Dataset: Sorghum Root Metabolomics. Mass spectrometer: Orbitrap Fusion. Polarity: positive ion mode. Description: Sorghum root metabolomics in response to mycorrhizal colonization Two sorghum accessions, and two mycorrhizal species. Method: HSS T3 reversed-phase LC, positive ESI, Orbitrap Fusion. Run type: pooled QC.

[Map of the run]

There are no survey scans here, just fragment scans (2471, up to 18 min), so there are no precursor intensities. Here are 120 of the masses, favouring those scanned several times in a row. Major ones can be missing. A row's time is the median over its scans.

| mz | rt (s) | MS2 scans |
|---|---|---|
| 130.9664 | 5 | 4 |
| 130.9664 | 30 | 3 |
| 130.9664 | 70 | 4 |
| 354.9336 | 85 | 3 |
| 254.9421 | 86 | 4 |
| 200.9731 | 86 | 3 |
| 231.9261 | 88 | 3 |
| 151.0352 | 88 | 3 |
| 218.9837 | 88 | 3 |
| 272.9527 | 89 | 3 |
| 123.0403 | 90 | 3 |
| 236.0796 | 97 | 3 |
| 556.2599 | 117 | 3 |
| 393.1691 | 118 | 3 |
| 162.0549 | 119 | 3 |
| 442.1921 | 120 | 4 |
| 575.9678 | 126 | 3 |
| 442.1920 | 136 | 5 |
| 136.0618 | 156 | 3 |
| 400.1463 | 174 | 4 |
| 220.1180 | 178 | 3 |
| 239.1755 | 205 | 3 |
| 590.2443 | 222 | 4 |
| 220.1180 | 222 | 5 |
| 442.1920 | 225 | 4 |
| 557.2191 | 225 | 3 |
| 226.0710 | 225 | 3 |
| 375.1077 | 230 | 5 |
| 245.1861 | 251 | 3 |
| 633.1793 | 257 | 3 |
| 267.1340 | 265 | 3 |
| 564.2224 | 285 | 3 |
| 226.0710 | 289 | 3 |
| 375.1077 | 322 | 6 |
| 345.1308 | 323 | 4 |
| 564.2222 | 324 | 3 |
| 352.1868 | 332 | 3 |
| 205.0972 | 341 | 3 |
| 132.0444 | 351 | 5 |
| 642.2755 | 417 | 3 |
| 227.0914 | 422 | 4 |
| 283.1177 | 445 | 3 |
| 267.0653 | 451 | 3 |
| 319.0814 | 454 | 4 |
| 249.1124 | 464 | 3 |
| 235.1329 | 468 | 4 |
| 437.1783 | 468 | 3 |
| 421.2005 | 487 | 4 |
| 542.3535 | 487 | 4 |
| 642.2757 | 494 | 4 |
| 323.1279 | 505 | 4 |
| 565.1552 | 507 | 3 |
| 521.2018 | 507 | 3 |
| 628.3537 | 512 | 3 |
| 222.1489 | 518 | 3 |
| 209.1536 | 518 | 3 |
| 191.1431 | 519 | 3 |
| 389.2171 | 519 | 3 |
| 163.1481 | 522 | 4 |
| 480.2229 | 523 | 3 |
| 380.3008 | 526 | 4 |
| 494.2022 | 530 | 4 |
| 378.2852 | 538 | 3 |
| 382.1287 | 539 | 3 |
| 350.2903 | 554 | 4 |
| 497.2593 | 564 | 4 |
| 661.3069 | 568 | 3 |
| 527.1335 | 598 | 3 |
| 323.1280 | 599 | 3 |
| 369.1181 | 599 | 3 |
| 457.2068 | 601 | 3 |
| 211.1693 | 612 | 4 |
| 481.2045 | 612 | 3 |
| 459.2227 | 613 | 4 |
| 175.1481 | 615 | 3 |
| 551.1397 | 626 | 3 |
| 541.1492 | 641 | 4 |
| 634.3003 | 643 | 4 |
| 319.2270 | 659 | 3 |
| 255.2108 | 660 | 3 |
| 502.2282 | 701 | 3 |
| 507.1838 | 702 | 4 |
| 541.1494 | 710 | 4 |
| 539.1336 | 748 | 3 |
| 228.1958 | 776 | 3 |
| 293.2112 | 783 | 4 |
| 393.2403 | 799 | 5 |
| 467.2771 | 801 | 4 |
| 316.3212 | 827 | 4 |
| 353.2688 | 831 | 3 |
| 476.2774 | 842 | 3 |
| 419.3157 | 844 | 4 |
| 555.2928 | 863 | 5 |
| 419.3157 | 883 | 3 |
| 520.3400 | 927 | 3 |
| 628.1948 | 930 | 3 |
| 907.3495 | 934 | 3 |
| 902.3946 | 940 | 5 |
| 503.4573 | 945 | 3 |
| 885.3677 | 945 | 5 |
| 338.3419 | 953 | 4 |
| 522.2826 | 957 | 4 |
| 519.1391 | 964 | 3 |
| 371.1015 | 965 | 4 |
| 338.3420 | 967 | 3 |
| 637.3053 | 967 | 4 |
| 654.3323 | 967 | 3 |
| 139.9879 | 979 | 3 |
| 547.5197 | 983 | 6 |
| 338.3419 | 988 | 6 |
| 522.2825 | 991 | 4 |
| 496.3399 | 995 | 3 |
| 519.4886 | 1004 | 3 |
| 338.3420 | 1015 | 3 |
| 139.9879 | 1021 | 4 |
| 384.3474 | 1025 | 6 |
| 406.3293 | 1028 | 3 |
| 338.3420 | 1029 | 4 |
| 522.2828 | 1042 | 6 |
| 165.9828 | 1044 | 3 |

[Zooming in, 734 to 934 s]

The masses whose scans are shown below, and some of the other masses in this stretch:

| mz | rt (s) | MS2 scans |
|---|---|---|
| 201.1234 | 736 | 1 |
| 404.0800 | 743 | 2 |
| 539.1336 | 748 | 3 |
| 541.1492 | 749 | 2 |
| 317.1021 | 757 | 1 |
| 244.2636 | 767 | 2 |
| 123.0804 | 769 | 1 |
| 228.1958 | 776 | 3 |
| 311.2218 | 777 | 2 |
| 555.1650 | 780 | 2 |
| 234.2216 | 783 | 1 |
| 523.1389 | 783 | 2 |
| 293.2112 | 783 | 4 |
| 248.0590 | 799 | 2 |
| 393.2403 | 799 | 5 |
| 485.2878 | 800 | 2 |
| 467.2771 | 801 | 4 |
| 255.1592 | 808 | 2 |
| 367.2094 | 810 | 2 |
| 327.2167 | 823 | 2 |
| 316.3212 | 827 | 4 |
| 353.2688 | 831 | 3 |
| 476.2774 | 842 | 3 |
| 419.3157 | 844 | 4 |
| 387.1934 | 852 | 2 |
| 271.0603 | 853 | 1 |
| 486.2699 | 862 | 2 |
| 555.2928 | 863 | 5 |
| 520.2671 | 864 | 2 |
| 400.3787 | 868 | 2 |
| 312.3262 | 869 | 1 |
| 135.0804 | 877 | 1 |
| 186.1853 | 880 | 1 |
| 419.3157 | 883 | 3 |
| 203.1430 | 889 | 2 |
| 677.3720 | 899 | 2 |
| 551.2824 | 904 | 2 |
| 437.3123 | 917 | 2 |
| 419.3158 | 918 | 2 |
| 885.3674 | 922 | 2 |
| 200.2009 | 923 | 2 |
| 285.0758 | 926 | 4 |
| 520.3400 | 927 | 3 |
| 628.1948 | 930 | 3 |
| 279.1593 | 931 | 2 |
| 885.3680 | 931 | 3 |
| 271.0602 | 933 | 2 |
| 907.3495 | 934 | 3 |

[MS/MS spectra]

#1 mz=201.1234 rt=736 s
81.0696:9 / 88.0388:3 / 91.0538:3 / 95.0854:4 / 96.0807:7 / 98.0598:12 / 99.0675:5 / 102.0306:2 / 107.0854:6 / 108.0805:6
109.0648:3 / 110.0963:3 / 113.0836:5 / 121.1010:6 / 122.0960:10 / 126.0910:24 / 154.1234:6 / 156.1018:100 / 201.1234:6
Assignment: The ion is C9H17N2O3+.
Annotated peaks: 81.0696 C6H9+; 96.0807 C6H10N+; 98.0598 C5H8NO+; 107.0854 C8H11+; 108.0805 C7H10N+; 122.0960 C8H12N+; 126.0910 C7H12NO+; 156.1018 C8H14NO2+; 201.1234 C9H17N2O3+ (precursor)

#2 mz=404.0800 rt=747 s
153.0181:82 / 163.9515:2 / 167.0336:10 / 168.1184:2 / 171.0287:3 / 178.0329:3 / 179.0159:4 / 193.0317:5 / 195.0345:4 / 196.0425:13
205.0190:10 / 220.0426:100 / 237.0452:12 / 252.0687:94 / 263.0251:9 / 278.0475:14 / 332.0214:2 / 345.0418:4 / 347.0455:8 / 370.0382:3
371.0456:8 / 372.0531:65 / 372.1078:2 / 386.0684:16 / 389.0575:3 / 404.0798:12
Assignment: Likely formula C19H17NO7S ([M+H]+, ion C19H18NO7S+).
Annotated peaks: 153.0181 C7H5O4+; 167.0336 C8H7O4+; 193.0317 C10H9O2S+; 196.0425 C9H10NO2S+; 220.0426 C11H10NO2S+; 237.0452 C11H11NO3S+•; 252.0687 C12H14NO3S+; 278.0475 C13H12NO4S+; 372.0531 C18H14NO6S+; 386.0684 C19H16NO6S+; 404.0798 C19H18NO7S+ (precursor)

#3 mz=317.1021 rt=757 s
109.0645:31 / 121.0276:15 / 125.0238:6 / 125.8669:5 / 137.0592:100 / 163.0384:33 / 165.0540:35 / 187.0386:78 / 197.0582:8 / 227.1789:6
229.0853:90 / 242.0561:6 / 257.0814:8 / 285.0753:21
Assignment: Likely formula C17H16O6 ([M+H]+, ion C17H17O6+).
Annotated peaks: 109.0645 C7H9O+; 121.0276 C7H5O2+; 125.0238 C6H5O3+; 137.0592 C8H9O2+; 163.0384 C9H7O3+; 165.0540 C9H9O3+; 187.0386 C11H7O3+; 197.0582 C13H9O2+; 229.0853 C14H13O3+; 285.0753 C16H13O5+

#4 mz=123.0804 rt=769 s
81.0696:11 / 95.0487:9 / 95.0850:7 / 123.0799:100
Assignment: Likely formula C8H10O ([M+H]+, ion C8H11O+).
Annotated peaks: 81.0696 C6H9+; 95.0487 C6H7O+; 95.0850 C7H11+; 123.0799 C8H11O+ (precursor)
Chance of each structure for C8H10O [M+H]+: 3-methylhept-6-en-4-yn-2-one, C=CC#CC(C)C(C)=O: 9%; 3-cyclopent-3-en-1-ylidenepropanal, O=CCC=C1CC=CC1: 5%; 2-propan-2-ylcyclopenta-2,4-dien-1-one, CC(C)C1=CC=CC1=O: 4%; other: 82%

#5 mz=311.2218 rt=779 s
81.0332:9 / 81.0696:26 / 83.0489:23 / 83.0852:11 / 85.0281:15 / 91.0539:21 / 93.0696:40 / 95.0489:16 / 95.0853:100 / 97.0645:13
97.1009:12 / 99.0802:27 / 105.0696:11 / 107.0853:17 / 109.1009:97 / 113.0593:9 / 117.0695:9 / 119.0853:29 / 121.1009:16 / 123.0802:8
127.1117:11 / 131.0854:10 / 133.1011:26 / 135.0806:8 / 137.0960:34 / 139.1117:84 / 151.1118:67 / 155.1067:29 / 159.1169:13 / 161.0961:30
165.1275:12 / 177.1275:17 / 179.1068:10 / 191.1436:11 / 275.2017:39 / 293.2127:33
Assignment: Level 3: related to FA 18:3;O, with +O (+15.9949 Da). So [M+H]+ of C18H30O4. Treat the relationship as a lead only.
Annotated peaks: 81.0332 C5H5O+; 81.0696 C6H9+; 83.0489 C5H7O+; 83.0852 C6H11+; 91.0539 C7H7+; 93.0696 C7H9+; 95.0489 C6H7O+; 95.0853 C7H11+; 97.0645 C6H9O+; 97.1009 C7H13+; 99.0802 C6H11O+; 105.0696 C8H9+; 107.0853 C8H11+; 109.1009 C8H13+; 113.0593 C6H9O2+; 117.0695 C9H9+; 119.0853 C9H11+; 121.1009 C9H13+; 123.0802 C8H11O+; 131.0854 C10H11+; 133.1011 C10H13+; 135.0806 C9H11O+; 137.0960 C9H13O+; 139.1117 C9H15O+; 151.1118 C10H15O+; 165.1275 C11H17O+; 177.1275 C12H17O+

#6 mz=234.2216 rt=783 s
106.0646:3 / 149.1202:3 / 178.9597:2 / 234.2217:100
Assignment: Likely formula C16H27N ([M+H]+, ion C16H28N+).
Annotated peaks: 106.0646 C7H8N+; 149.1202 C10H15N+•; 234.2217 C16H28N+ (precursor)

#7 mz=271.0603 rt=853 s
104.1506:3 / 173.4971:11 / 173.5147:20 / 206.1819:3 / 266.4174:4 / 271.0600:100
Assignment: Best ion formula, uncertain: C15H11O5+. May be an in-source fragment.

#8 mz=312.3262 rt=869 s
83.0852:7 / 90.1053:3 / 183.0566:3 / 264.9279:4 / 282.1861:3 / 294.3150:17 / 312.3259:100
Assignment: The ion is C20H42NO+.
Annotated peaks: 83.0852 C6H11+; 294.3150 C20H40N+; 312.3259 C20H42NO+ (precursor)
Chance of each structure for C20H41NO [M+H]+: 2-[[(Z)-octadec-9-enyl]amino]ethanol, CCCCCCCCC=CCCCCCCCCNCCO: 6%; 2-amino-3-tetradecylcyclohexan-1-ol, CCCCCCCCCCCCCCC1CCCC(O)C1N: 5%; other: 89%

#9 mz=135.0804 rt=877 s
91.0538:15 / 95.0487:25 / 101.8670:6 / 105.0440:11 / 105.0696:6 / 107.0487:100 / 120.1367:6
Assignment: The ion is C9H11O+.
Annotated peaks: 91.0538 C7H7+; 95.0487 C6H7O+; 105.0696 C8H9+; 107.0487 C7H7O+

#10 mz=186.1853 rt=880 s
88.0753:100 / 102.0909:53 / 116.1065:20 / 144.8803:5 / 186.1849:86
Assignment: Likely formula C11H23NO ([M+H]+, ion C11H24NO+).
Annotated peaks: 88.0753 C4H10NO+; 102.0909 C5H12NO+; 116.1065 C6H14NO+; 186.1849 C11H24NO+ (precursor)
Chance of each structure for C11H23NO [M+H]+: undecanamide, CCCCCCCCCCC(N)=O: 49%; other: 51%

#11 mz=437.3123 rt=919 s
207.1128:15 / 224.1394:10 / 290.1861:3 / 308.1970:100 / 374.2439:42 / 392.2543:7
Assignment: Ranked ion formulas (unconfirmed): C23H41N4O4+, score 0.43.

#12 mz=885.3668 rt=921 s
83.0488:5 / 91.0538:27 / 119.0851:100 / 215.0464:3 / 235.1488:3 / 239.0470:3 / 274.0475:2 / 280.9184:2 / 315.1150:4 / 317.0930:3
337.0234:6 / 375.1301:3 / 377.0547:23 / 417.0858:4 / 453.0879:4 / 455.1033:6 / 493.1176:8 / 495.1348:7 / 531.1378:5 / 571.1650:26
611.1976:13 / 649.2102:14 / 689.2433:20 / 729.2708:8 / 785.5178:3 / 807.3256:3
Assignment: Tentatively CC(C)(c1ccccc1)c1ccc(OP2(=O)OCC3(CO2)COP(=O)(Oc2ccc(C(C)(C)c4ccccc4)cc2C(C)(C)c2ccccc2)OC3)c(C(C)(C)c2ccccc2)c1 (C53H58O8P2, [M+H]+).
Annotated peaks: 83.0488 C5H7O+; 91.0538 C7H7+; 119.0851 C9H11+; 337.0234 C11H15O8P2+; 377.0547 C14H19O8P2+; 417.0858 C17H23O8P2+; 455.1033 C27H20O5P+; 493.1176 C30H22O5P+; 495.1348 C30H24O5P+; 571.1650 C36H28O5P+; 611.1976 C39H32O5P+; 689.2433 C45H38O5P+; 729.2708 C41H47O8P2+
Chance of each structure for C53H58O8P2 [M+H]+: CC(C)(c1ccccc1)c1ccc(OP2(=O)OCC3(CO2)COP(=O)(Oc2ccc(C(C)(C)c4ccccc4)cc2C(C)(C)c2ccccc2)OC3)c(C(C)(C)c2ccccc2)c1: 58%; other: 42%

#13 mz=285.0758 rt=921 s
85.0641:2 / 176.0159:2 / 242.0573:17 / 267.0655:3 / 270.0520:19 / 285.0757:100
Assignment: [M+H]+ of C16H12O5; a weak lead is Acacetin, COc1ccc(-c2cc(=O)c3c(O)cc(O)cc3o2)cc1 or something close to it.
Annotated peaks: 242.0573 C14H10O4+•; 270.0520 C15H10O5+•; 285.0757 C16H13O5+ (precursor)
Chance of each structure for C16H12O5 [M+H]+: Acacetin, COc1ccc(-c2cc(=O)c3c(O)cc(O)cc3o2)cc1: 21%; Genkwanin, COc1cc(O)c2c(=O)cc(-c3ccc(O)cc3)oc2c1: 8%; other: 71%

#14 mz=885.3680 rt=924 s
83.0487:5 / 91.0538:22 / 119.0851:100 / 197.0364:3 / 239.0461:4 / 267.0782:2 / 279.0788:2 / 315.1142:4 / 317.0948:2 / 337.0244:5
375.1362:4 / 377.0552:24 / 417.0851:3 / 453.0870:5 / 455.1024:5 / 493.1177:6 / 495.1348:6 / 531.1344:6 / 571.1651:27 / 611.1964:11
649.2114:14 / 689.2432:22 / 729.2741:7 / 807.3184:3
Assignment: Tentatively CC(C)(c1ccccc1)c1ccc(OP2(=O)OCC3(CO2)COP(=O)(Oc2ccc(C(C)(C)c4ccccc4)cc2C(C)(C)c2ccccc2)OC3)c(C(C)(C)c2ccccc2)c1 (C53H58O8P2, [M+H]+).
Annotated peaks: 83.0487 C5H7O+; 91.0538 C7H7+; 119.0851 C9H11+; 239.0461 C11H12O4P+; 315.1142 C18H20O3P+; 337.0244 C18H10O5P+; 377.0552 C21H14O5P+; 453.0870 C27H18O5P+; 455.1024 C27H20O5P+; 493.1177 C30H22O5P+; 495.1348 C30H24O5P+; 531.1344 C33H24O5P+; 571.1651 C36H28O5P+; 611.1964 C39H32O5P+; 649.2114 C42H34O5P+; 689.2432 C45H38O5P+
Chance of each structure for C53H58O8P2 [M+H]+: CC(C)(c1ccccc1)c1ccc(OP2(=O)OCC3(CO2)COP(=O)(Oc2ccc(C(C)(C)c4ccccc4)cc2C(C)(C)c2ccccc2)OC3)c(C(C)(C)c2ccccc2)c1: 58%; other: 42%

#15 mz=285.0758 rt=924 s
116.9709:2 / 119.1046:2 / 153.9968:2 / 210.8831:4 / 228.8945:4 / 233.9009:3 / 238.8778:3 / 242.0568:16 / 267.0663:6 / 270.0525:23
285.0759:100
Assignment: The ion is C16H13O5+. A better scan would help confirm this.

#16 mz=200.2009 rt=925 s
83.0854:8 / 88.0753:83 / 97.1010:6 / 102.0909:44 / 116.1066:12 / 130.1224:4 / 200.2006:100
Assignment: Likely Dodecanamide, CCCCCCCCCCCC(N)=O or a close isomer (C12H25NO, [M+H]+).
Annotated peaks: 83.0854 C6H11+; 88.0753 C4H10NO+; 97.1010 C7H13+; 102.0909 C5H12NO+; 116.1066 C6H14NO+; 130.1224 C7H16NO+; 200.2006 C12H26NO+ (precursor)

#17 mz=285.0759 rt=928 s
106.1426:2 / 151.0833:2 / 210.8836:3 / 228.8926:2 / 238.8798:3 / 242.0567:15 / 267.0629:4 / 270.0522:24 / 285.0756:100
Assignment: Likely formula C16H12O5 ([M+H]+, ion C16H13O5+). A better scan would help confirm this.
Annotated peaks: 242.0567 C14H10O4+•; 270.0522 C15H10O5+•; 285.0756 C16H13O5+ (precursor)
Chance of each structure for C16H12O5 [M+H]+: Viocristin, COc1cc(O)cc2cc3c(c(O)c12)C(=O)C=C(C)C3=O: 7%; 2-(3,4-dihydroxyphenyl)-3-methoxychromen-7-one, COc1cc2ccc(=O)cc-2oc1-c1ccc(O)c(O)c1: 3%; 5,10-dihydroxy-2-methoxy-6-methylanthracene-1,4-dione, COC1=CC(=O)c2c(cc3ccc(C)c(O)c3c2O)C1=O: 3%; other: 87%

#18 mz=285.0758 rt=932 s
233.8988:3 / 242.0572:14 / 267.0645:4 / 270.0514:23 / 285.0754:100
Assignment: [M+H]+ of C16H12O5; a weak lead is Acacetin, COc1ccc(-c2cc(=O)c3c(O)cc(O)cc3o2)cc1 or something close to it.
Annotated peaks: 242.0572 C14H10O4+•; 267.0645 C16H11O4+; 270.0514 C15H10O5+•; 285.0754 C16H13O5+ (precursor)
Chance of each structure for C16H12O5 [M+H]+: Acacetin, COc1ccc(-c2cc(=O)c3c(O)cc(O)cc3o2)cc1: 21%; Genkwanin, COc1cc(O)c2c(=O)cc(-c3ccc(O)cc3)oc2c1: 8%; other: 71%

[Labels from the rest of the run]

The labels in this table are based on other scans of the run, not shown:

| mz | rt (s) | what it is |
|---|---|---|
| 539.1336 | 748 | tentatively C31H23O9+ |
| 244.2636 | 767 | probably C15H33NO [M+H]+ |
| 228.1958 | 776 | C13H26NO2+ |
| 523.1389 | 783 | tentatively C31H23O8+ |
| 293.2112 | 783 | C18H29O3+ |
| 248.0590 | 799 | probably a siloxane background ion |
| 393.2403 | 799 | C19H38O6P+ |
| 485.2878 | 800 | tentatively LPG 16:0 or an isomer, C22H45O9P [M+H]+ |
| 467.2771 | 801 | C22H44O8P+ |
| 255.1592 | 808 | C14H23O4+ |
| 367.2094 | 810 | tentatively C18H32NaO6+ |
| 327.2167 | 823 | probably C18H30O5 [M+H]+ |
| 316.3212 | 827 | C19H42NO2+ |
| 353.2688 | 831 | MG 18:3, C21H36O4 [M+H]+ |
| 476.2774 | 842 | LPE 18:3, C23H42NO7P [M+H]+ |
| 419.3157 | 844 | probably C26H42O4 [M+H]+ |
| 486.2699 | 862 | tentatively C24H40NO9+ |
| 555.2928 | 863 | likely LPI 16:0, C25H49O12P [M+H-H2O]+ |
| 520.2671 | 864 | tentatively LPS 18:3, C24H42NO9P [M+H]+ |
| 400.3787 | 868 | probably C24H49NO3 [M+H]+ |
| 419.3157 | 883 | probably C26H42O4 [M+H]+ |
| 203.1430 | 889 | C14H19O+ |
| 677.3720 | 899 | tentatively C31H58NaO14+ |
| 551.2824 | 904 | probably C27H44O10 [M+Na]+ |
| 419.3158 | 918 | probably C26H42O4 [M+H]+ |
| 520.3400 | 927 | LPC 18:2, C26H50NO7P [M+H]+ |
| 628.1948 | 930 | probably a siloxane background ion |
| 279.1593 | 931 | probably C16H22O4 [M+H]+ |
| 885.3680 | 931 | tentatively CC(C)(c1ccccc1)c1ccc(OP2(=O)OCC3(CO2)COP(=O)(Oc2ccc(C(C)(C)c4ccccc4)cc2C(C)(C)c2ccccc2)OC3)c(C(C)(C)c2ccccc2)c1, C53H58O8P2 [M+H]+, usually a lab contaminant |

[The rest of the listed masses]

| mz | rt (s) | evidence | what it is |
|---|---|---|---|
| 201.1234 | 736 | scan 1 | C9H17N2O3+ |
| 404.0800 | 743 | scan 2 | probably C19H17NO7S [M+H]+ |
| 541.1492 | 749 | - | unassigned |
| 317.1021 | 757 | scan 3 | probably C17H16O6 [M+H]+ |
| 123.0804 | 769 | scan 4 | probably C8H10O [M+H]+ |
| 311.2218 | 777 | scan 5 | probably C18H30O4 [M+H]+ |
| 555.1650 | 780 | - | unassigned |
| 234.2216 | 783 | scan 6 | probably C16H27N [M+H]+ |
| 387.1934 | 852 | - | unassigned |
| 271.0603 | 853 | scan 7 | tentatively C15H11O5+ |
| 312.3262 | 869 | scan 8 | C20H42NO+ |
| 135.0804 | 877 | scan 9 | C9H11O+ |
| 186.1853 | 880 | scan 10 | probably C11H23NO [M+H]+ |
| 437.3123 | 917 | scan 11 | unassigned |
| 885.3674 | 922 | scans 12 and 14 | tentatively CC(C)(c1ccccc1)c1ccc(OP2(=O)OCC3(CO2)COP(=O)(Oc2ccc(C(C)(C)c4ccccc4)cc2C(C)(C)c2ccccc2)OC3)c(C(C)(C)c2ccccc2)c1, C53H58O8P2 [M+H]+, usually a lab contaminant |
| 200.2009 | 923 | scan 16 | likely Dodecanamide or an isomer, C12H25NO [M+H]+, usually a lab contaminant |
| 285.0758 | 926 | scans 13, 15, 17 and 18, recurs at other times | tentatively Acacetin or an isomer, C16H12O5 [M+H]+ (perhaps background, or a peak's tail) |
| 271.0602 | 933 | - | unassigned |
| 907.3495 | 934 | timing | probably [M+Na]+ of the molecule that gives 885.3680 (C53H58O8P2), usually a lab contaminant |

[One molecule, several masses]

- At 931 s, 2 masses probably come from one molecule, tentatively CC(C)(c1ccccc1)c1ccc(OP2(=O)OCC3(CO2)COP(=O)(Oc2ccc(C(C)(C)c4ccccc4)cc2C(C)(C)c2ccccc2)OC3)c(C(C)(C)c2ccccc2)c1 (C53H58O8P2), usually a lab contaminant: 885.3680 [M+H]+ and 907.3495 [M+Na]+.